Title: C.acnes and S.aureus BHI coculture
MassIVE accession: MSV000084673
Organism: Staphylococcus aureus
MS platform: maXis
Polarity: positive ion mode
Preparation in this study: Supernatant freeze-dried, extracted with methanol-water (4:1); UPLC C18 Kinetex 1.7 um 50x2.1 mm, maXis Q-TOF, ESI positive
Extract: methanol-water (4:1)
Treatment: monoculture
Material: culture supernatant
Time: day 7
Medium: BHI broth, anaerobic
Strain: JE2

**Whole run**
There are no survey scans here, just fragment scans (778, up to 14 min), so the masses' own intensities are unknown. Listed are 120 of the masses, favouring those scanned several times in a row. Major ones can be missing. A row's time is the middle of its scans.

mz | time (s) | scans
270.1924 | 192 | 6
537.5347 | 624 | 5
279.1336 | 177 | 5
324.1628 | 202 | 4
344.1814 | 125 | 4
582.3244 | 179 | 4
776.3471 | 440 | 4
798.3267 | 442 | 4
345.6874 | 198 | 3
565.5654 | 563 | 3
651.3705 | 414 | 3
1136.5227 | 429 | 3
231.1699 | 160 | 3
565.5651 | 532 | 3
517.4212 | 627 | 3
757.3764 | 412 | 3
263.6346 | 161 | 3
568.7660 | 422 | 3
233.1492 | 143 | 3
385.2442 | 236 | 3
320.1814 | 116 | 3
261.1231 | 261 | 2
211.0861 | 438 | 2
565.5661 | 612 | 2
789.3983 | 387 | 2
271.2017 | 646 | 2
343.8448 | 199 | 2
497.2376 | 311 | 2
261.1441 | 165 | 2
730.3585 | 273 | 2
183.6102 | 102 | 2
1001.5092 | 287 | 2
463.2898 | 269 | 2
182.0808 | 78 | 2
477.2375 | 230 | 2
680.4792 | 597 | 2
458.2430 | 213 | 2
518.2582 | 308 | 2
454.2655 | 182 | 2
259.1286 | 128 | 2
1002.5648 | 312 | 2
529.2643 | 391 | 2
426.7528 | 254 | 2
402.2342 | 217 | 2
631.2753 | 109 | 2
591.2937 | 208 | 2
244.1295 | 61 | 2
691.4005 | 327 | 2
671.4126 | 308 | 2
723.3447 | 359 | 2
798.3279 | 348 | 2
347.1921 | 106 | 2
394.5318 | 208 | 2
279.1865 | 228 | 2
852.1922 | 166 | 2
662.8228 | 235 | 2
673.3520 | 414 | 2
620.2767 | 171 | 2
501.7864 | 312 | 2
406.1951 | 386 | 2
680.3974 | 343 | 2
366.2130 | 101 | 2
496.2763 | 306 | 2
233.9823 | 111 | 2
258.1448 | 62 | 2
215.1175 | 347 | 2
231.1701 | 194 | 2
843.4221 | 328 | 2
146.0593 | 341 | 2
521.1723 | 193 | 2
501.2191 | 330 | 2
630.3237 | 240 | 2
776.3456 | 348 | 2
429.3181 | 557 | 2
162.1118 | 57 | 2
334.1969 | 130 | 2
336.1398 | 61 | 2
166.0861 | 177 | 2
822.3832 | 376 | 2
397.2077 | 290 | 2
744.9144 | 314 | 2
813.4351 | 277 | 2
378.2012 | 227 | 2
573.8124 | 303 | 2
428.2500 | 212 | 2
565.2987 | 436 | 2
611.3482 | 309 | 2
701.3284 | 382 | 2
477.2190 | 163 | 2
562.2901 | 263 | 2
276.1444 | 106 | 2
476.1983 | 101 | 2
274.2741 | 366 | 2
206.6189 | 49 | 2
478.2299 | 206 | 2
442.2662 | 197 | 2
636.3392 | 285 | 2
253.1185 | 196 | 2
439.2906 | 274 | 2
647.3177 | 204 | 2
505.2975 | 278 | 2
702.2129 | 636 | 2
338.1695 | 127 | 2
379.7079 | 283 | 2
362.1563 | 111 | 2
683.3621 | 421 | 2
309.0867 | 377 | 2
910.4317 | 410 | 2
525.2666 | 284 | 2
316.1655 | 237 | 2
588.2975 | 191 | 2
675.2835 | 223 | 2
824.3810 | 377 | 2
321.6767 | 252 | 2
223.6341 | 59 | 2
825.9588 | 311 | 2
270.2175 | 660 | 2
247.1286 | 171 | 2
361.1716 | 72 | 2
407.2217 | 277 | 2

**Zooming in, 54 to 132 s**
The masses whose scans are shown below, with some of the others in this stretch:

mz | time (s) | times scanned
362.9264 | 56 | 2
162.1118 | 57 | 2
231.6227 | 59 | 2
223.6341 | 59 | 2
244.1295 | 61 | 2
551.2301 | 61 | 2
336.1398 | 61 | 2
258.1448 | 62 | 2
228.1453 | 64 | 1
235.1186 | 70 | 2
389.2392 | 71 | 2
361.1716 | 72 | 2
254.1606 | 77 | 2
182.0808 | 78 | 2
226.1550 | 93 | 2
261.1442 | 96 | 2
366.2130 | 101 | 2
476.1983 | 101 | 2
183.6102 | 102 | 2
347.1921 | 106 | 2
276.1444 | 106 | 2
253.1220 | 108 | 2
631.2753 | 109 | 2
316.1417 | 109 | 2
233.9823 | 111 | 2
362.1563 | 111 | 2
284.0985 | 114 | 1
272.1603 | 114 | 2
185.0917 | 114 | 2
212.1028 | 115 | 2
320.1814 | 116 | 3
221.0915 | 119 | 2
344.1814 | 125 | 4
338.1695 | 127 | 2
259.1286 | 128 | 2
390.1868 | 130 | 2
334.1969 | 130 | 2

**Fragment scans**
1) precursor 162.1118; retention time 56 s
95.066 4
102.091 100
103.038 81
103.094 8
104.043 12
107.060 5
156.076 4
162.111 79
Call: Ion formula C7H16NO3+; adduct and structure open.
Annotated peaks: 102.091 C5H12NO+ (loss of C2H4O2); 103.038 C4H7O3+ (loss of C3H9N); 162.111 C7H16NO3+ (precursor)

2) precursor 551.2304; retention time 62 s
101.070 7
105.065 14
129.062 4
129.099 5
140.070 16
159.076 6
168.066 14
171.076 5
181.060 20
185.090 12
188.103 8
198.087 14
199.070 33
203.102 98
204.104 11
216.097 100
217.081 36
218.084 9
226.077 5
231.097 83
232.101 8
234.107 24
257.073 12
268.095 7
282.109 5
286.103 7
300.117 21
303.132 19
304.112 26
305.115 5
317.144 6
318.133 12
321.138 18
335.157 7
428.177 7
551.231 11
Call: Ion C20H35N6O12+, likely [M+H]+ of C20H34N6O12; structure open.
Possible structures for C20H34N6O12 [M+H]+ (probability): 15% CC(O)C(N)C(=O)NC(CCC(=O)O)C(=O)NC(CO)C(=O)NC(CCC(N)=O)C(=O)NC(CO)C(=O)O (in silico); 85% none of these
Annotated peaks: 101.070 C4H9N2O+; 105.065 C3H9N2O2+; 140.070 C7H10NO2+; 159.076 C6H11N2O3+; 171.076 C7H11N2O3+; 181.060 C8H9N2O3+; 188.103 C7H14N3O3+; 198.087 C8H12N3O3+; 199.070 C8H11N2O4+; 216.097 C8H14N3O4+; 231.097 C9H15N2O5+; 234.107 C8H16N3O5+; 268.095 C16H14NO3+; 286.103 C11H16N3O6+; 300.117 C12H18N3O6+; 303.132 C16H19N2O4+; 304.112 C11H18N3O7+; 318.133 C17H20NO5+; 321.138 C11H21N4O7+; 551.231 C20H35N6O12+ (precursor)

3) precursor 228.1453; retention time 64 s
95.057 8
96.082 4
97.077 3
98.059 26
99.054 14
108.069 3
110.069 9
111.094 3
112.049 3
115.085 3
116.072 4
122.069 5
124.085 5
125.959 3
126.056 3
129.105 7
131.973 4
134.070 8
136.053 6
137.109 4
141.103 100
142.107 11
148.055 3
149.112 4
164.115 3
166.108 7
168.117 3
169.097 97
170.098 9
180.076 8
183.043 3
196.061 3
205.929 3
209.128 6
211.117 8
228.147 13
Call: Ion C9H18N5O2+, likely [M+H]+ of C9H17N5O2; structure open. This spectrum alone may not be enough to confirm it.
Possible structures for C9H17N5O2 [M+H]+ (probability): 11% CC1NC(=O)C(CCCNC(=N)N)NC1=O (in silico); 89% none of these
Annotated peaks: 99.054 C4H7N2O+; 166.108 C7H12N5+ (loss of C2H6O2); 169.097 C8H13N2O2+ (loss of CH5N3); 211.117 C9H15N4O2+ (loss of NH3); 228.147 C9H18N5O2+ (precursor)

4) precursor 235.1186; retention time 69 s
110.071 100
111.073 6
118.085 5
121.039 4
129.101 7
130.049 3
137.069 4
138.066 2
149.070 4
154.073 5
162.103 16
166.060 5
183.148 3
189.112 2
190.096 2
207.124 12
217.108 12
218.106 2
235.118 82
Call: Ion formula C11H15N4O2+; adduct and structure open. Likely class: Carboxylic acids and derivatives.
Annotated peaks: 110.071 C5H8N3+; 118.085 C5H12NO2+; 162.103 C9H12N3+ (loss of C2H3NO2); 166.060 C7H8N3O2+ (loss of C4H7N); 207.124 C10H15N4O+ (loss of CO); 217.108 C11H13N4O+ (loss of H2O); 235.118 C11H15N4O2+ (precursor)

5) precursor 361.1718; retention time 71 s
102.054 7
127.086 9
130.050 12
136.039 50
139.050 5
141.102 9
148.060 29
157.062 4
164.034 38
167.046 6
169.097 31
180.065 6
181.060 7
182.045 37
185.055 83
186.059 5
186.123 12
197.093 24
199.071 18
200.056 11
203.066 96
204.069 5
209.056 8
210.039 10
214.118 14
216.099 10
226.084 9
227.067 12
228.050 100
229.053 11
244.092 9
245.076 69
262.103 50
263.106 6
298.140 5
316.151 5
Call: Ion C14H25N4O7+, likely [M+H]+ of C14H24N4O7; structure open.
Possible structures for C14H24N4O7 [M+H]+ (probability): 47% Val-Asn-Glu, CC(C)C(N)C(=O)NC(CC(N)=O)C(=O)NC(CCC(=O)O)C(=O)O; 53% none of these
Annotated peaks: 102.054 C4H8NO2+; 127.086 C6H11N2O+; 130.050 C5H8NO3+; 136.039 C7H6NO2+; 139.050 C6H7N2O2+; 141.102 C7H13N2O+; 148.060 C5H10NO4+; 164.034 C8H6NO3+; 169.097 C8H13N2O2+; 180.065 C9H10NO3+; 181.060 C8H9N2O3+; 182.045 C8H8NO4+; 185.055 C7H9N2O4+; 186.123 C8H16N3O2+; 199.071 C8H11N2O4+; 200.056 C11H8N2O2+•; 203.066 C7H11N2O5+; 214.118 C9H16N3O3+; 228.050 C9H10NO6+; 244.092 C9H14N3O5+; 245.076 C9H13N2O6+; 262.103 C9H16N3O6+ (loss of C5H9NO); 298.140 C13H20N3O5+ (loss of CH5NO2)

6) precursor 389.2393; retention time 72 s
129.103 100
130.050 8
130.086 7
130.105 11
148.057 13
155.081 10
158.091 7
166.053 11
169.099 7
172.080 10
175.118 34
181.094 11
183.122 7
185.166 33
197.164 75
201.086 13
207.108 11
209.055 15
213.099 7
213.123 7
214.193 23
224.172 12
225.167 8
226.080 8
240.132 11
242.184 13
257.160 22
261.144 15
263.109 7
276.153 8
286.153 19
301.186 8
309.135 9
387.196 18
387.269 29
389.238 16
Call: Ion C17H33N4O6+, likely [M+H]+ of C17H32N4O6; structure open.
Possible structures for C17H32N4O6 [M+H]+ (probability): 8% Lys-Leu-Glu, CC(C)CC(NC(=O)C(N)CCCCN)C(=O)NC(CCC(=O)O)C(=O)O; 6% Lys-Ile-Glu, CCC(C)C(NC(=O)C(N)CCCCN)C(=O)NC(CCC(=O)O)C(=O)O; 86% none of these
Annotated peaks: 129.103 C6H13N2O+; 130.050 C5H8NO3+; 130.086 C6H12NO2+; 155.081 C7H11N2O2+; 158.091 C6H12N3O2+; 166.053 C11H6N2+•; 175.118 C6H15N4O2+; 183.122 C8H15N4O+; 197.164 C11H21N2O+; 201.086 C8H13N2O4+; 207.108 C6H15N4O4+; 209.055 C9H9N2O4+; 213.123 C10H17N2O3+; 240.132 C11H18N3O3+; 257.160 C11H21N4O3+; 261.144 C11H21N2O5+; 286.153 C16H20N3O2+; 301.186 C13H25N4O4+ (loss of C4H8O2); 389.238 C17H33N4O6+ (precursor)

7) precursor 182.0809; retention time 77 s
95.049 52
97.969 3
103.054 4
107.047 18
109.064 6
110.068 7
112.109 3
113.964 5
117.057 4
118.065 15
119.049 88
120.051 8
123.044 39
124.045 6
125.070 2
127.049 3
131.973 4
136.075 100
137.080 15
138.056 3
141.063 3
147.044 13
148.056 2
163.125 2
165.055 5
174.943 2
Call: [M+H]+ of C9H11NO3: Tyrosine, NC(Cc1ccc(O)cc1)C(=O)O.
Possible structures for C9H11NO3 [M+H]+ (probability): 96% Tyrosine, NC(Cc1ccc(O)cc1)C(=O)O; 4% none of these
Annotated peaks: 95.049 C6H7O+ (*c1ccc(O)cc1); 103.054 C8H7+ (loss of CH5NO3); 109.064 C7H9O+ (*Cc1ccc(O)cc1); 118.065 C8H8N+ (loss of CH2O2 + H2O); 119.049 C8H7O+ (loss of CH5NO2); 123.044 C7H7O2+ (loss of C2H5NO); 136.075 C8H10NO+ tyrosine immonium; 147.044 C9H7O2+ (loss of H2O + NH3)

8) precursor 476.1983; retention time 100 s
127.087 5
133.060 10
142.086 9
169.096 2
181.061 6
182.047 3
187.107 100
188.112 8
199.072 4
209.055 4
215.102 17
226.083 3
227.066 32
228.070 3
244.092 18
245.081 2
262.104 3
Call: Ion C18H30N5O10+, likely [M+H]+ of C18H29N5O10; structure open. Likely class: Polypeptides.
Possible structures for C18H29N5O10 [M+H]+ (probability): 19% CC(C)C(NC(=O)C(N)CC(=O)O)C(=O)NC(CCC(=O)O)C(=O)NC(CC(N)=O)C(=O)O (in silico); 81% none of these
Annotated peaks: 133.060 C4H9N2O3+; 142.086 C7H12NO2+; 181.061 C8H9N2O3+; 187.107 C8H15N2O3+; 209.055 C9H9N2O4+; 215.102 C9H15N2O4+; 227.066 C9H11N2O5+; 244.092 C9H14N3O5+

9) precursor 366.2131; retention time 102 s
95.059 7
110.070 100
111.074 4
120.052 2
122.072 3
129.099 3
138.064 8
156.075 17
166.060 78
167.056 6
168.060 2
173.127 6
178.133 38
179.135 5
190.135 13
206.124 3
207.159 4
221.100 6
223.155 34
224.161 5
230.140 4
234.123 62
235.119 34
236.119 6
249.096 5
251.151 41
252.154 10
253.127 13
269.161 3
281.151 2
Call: Ion C17H28N5O4+, likely [M+H]+ of C17H27N5O4; structure open.
Possible structures for C17H27N5O4 [M+H]+ (probability): 47% CC(C)CC(N)C(=O)NC(Cc1cnc[nH]1)C(=O)N1CCCC1C(=O)O; 11% CCC(C)C(N)C(=O)NC(Cc1cnc[nH]1)C(=O)N1CCCC1C(=O)O; 42% none of these
Annotated peaks: 110.070 C5H8N3+; 166.060 C7H8N3O2+; 167.056 C6H7N4O2+; 173.127 C8H17N2O2+; 178.133 C10H16N3+; 190.135 C13H18O+•; 207.159 C11H19N4+; 223.155 C11H19N4O+; 234.123 C12H16N3O2+; 251.151 C14H21NO3+•

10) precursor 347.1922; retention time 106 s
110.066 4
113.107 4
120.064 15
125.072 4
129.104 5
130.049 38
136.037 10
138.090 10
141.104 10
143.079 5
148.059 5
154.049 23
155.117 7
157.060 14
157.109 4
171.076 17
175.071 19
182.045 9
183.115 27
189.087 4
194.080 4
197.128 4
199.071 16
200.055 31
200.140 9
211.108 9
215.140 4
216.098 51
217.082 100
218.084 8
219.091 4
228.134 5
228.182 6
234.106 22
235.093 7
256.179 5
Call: Ion C14H27N4O6+, likely [M+H]+ of C14H26N4O6; structure open. Likely class: Polypeptides.
Possible structures for C14H26N4O6 [M+H]+ (probability): 10% Ile-Asn-Thr, CCC(C)C(N)C(=O)NC(CC(N)=O)C(=O)NC(C(=O)O)C(C)O; 8% Leu-Asn-Thr, CC(C)CC(N)C(=O)NC(CC(N)=O)C(=O)NC(C(=O)O)C(C)O; 82% none of these
Annotated peaks: 120.064 C4H10NO3+; 130.049 C5H8NO3+; 138.090 C8H12NO+; 148.059 C5H10NO4+; 154.049 C7H8NO3+; 155.117 C8H15N2O+; 157.060 C6H9N2O3+; 171.076 C7H11N2O3+; 175.071 C6H11N2O4+; 189.087 C7H13N2O4+; 199.071 C8H11N2O4+; 200.055 C8H10NO5+; 211.108 C10H15N2O3+; 216.098 C8H14N3O4+; 217.082 C8H13N2O5+

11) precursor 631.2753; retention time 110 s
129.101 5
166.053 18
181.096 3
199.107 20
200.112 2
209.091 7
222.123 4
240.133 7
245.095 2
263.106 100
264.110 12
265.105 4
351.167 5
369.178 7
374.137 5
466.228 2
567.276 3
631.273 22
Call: Ion C26H43N6O10S+, likely [M+H]+ of C26H42N6O10S; structure open. Likely class: Polypeptides.
Possible structures for C26H42N6O10S [M+H]+ (probability): 23% CS(=O)CCC(NC(=O)C1CCCN1C(=O)C(CCC(=O)O)NC(=O)C(CCCCN)NC(=O)C1CCC(=O)N1)C(=O)O (in silico); 77% none of these
Annotated peaks: 129.101 C6H13N2O+; 166.053 C5H12NO3S+; 199.107 C9H15N2O3+; 209.091 C10H13N2O3+; 240.133 C11H18N3O3+; 351.167 C13H27N4O5S+; 631.273 C26H43N6O10S+ (precursor)

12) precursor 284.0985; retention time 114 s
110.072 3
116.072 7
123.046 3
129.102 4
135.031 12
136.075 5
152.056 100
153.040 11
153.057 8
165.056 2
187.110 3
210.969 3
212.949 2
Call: [M+H]+ of C10H13N5O5, probably Guanosine, Nc1nc2c(ncn2C2OC(CO)C(O)C2O)c(=O)[nH]1.
Possible structures for C10H13N5O5 [M+H]+ (probability): 70% Guanosine, Nc1nc2c(ncn2C2OC(CO)C(O)C2O)c(=O)[nH]1; 30% none of these
Annotated peaks: 135.031 C7H5NO2+•; 136.075 C8H10NO+; 152.056 C5H6N5O+ protonated guanine; 153.040 C5H5N4O2+

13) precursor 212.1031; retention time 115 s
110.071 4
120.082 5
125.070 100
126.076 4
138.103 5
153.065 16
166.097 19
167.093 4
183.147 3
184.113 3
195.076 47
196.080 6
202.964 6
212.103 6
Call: Ion C9H14N3O3+, likely [M+H]+ of C9H13N3O3; structure open.
Possible structures for C9H13N3O3 [M+H]+ (probability): 6% NC(=O)CC1NC(=O)C2CCCN2C1=O (in silico); 4% 2-amino-3-(4,6-dimethyl-2-oxopyrimidin-1-yl)propanoic acid, Cc1cc(C)n(CC(N)C(=O)O)c(=O)n1; 90% none of these
Annotated peaks: 110.071 C5H8N3+; 125.070 C6H9N2O+ (loss of C3H5NO2); 153.065 C7H9N2O2+ (loss of C2H5NO); 166.097 C8H12N3O+ (loss of CH2O2); 195.076 C9H11N2O3+ (loss of NH3); 212.103 C9H14N3O3+ (precursor)

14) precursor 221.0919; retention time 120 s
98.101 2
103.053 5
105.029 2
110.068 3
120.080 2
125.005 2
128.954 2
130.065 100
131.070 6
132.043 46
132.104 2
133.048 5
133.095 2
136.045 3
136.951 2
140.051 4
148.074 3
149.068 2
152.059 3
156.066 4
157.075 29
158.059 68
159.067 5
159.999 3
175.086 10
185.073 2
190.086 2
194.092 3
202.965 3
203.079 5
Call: Ion C11H13N2O3+, likely [M+H]+ of C11H12N2O3; structure open.
Possible structures for C11H12N2O3 [M+H]+ (probability): 39% Oxindolylalanine, NC(CC1C(=O)Nc2ccccc21)C(=O)O; 5% 2-amino-3-(3-hydroxyindol-3-yl)propanoic acid, NC(CC1(O)C=Nc2ccccc21)C(=O)O; 4% 2-(3-amino-2-oxo-3,4-dihydro-1H-quinolin-4-yl)acetic acid, NC1C(=O)Nc2ccccc2C1CC(=O)O; 3% NC1CC2(O)C(O)c3ccccc3N2C1=O (in silico); 49% none of these
Annotated peaks: 103.053 C8H7+; 130.065 C9H8N+ (loss of C2H5NO3); 132.043 C8H6NO+ (loss of C3H7NO2); 157.075 C10H9N2+ (loss of CH2O2 + H2O); 158.059 C10H8NO+ (loss of CH5NO2); 175.086 C10H11N2O+ (loss of CH2O2)

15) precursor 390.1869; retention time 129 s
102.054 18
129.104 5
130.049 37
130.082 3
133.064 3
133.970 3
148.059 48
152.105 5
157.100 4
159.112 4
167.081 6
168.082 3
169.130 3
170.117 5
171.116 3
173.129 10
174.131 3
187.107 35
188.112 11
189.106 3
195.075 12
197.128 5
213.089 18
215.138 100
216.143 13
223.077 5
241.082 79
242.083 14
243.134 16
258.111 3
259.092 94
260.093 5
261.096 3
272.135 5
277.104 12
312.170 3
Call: Ion C16H28N3O8+, likely [M+H]+ of C16H27N3O8; structure open.
Possible structures for C16H27N3O8 [M+H]+ (probability): 8% Ile-Glu-Glu, CCC(C)C(N)C(=O)NC(CCC(=O)O)C(=O)NC(CCC(=O)O)C(=O)O; 8% Leu-Glu-Glu, CC(C)CC(N)C(=O)NC(CCC(=O)O)C(=O)NC(CCC(=O)O)C(=O)O; 84% none of these
Annotated peaks: 102.054 C4H8NO2+; 130.049 C5H8NO3+; 148.059 C5H10NO4+; 167.081 C8H11N2O2+; 170.117 C9H16NO2+; 173.129 C8H17N2O2+; 187.107 C8H15N2O3+; 195.075 C9H11N2O3+; 197.128 C10H17N2O2+; 213.089 C14H13O2+; 215.138 C10H19N2O3+; 243.134 C14H17N3O+•; 259.092 C10H15N2O6+; 277.104 C13H15N3O4+•

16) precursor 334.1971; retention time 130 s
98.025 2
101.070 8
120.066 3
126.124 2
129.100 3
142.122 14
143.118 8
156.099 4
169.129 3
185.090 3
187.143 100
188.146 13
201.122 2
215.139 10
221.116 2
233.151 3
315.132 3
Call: Ion C14H28N3O6+, likely [M+H]+ of C14H27N3O6; structure open.
Possible structures for C14H27N3O6 [M+H]+ (probability): 10% Leu-Thr-Thr, CC(C)CC(N)C(=O)NC(C(=O)NC(C(=O)O)C(C)O)C(C)O; 4% Ile-Thr-Thr, CCC(C)C(N)C(=O)NC(C(=O)NC(C(=O)O)C(C)O)C(C)O; 4% Thr-Ile-Thr, CCC(C)C(NC(=O)C(N)C(C)O)C(=O)NC(C(=O)O)C(C)O; 82% none of these
Annotated peaks: 101.070 C4H9N2O+; 142.122 C8H16NO+; 143.118 C7H15N2O+; 187.143 C9H19N2O2+; 215.139 C10H19N2O3+

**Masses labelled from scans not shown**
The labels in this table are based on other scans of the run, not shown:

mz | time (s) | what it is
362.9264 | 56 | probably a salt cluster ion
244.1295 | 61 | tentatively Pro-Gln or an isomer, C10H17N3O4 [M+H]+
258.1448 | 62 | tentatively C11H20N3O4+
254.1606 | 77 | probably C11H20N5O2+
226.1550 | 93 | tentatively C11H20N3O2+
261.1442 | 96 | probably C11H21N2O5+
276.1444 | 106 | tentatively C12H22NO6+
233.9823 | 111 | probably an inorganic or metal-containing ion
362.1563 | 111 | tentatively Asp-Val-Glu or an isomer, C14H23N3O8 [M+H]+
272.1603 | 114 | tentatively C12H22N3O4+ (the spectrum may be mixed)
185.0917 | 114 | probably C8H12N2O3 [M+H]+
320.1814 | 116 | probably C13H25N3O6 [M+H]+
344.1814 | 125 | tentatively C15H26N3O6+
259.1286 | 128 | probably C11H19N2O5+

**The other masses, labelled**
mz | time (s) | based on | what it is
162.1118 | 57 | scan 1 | C7H16NO3+
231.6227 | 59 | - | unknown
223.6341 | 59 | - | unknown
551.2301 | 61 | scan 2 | probably C20H34N6O12 [M+H]+
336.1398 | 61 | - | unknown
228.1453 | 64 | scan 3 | probably C9H17N5O2 [M+H]+
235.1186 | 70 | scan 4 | C11H15N4O2+
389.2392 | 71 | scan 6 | probably C17H32N4O6 [M+H]+
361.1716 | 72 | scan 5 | probably C14H24N4O7 [M+H]+
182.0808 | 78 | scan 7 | Tyrosine, C9H11NO3 [M+H]+
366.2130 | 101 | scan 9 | probably C17H27N5O4 [M+H]+
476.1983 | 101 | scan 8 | probably C18H29N5O10 [M+H]+
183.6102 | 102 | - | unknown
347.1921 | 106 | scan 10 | probably C14H26N4O6 [M+H]+
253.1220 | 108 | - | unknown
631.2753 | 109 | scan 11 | probably C26H42N6O10S [M+H]+
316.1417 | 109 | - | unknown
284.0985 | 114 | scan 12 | likely Guanosine, C10H13N5O5 [M+H]+
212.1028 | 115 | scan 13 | probably C9H13N3O3 [M+H]+
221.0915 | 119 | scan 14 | probably C11H12N2O3 [M+H]+
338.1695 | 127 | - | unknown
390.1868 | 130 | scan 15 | probably C16H27N3O8 [M+H]+
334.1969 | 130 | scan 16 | probably C14H27N3O6 [M+H]+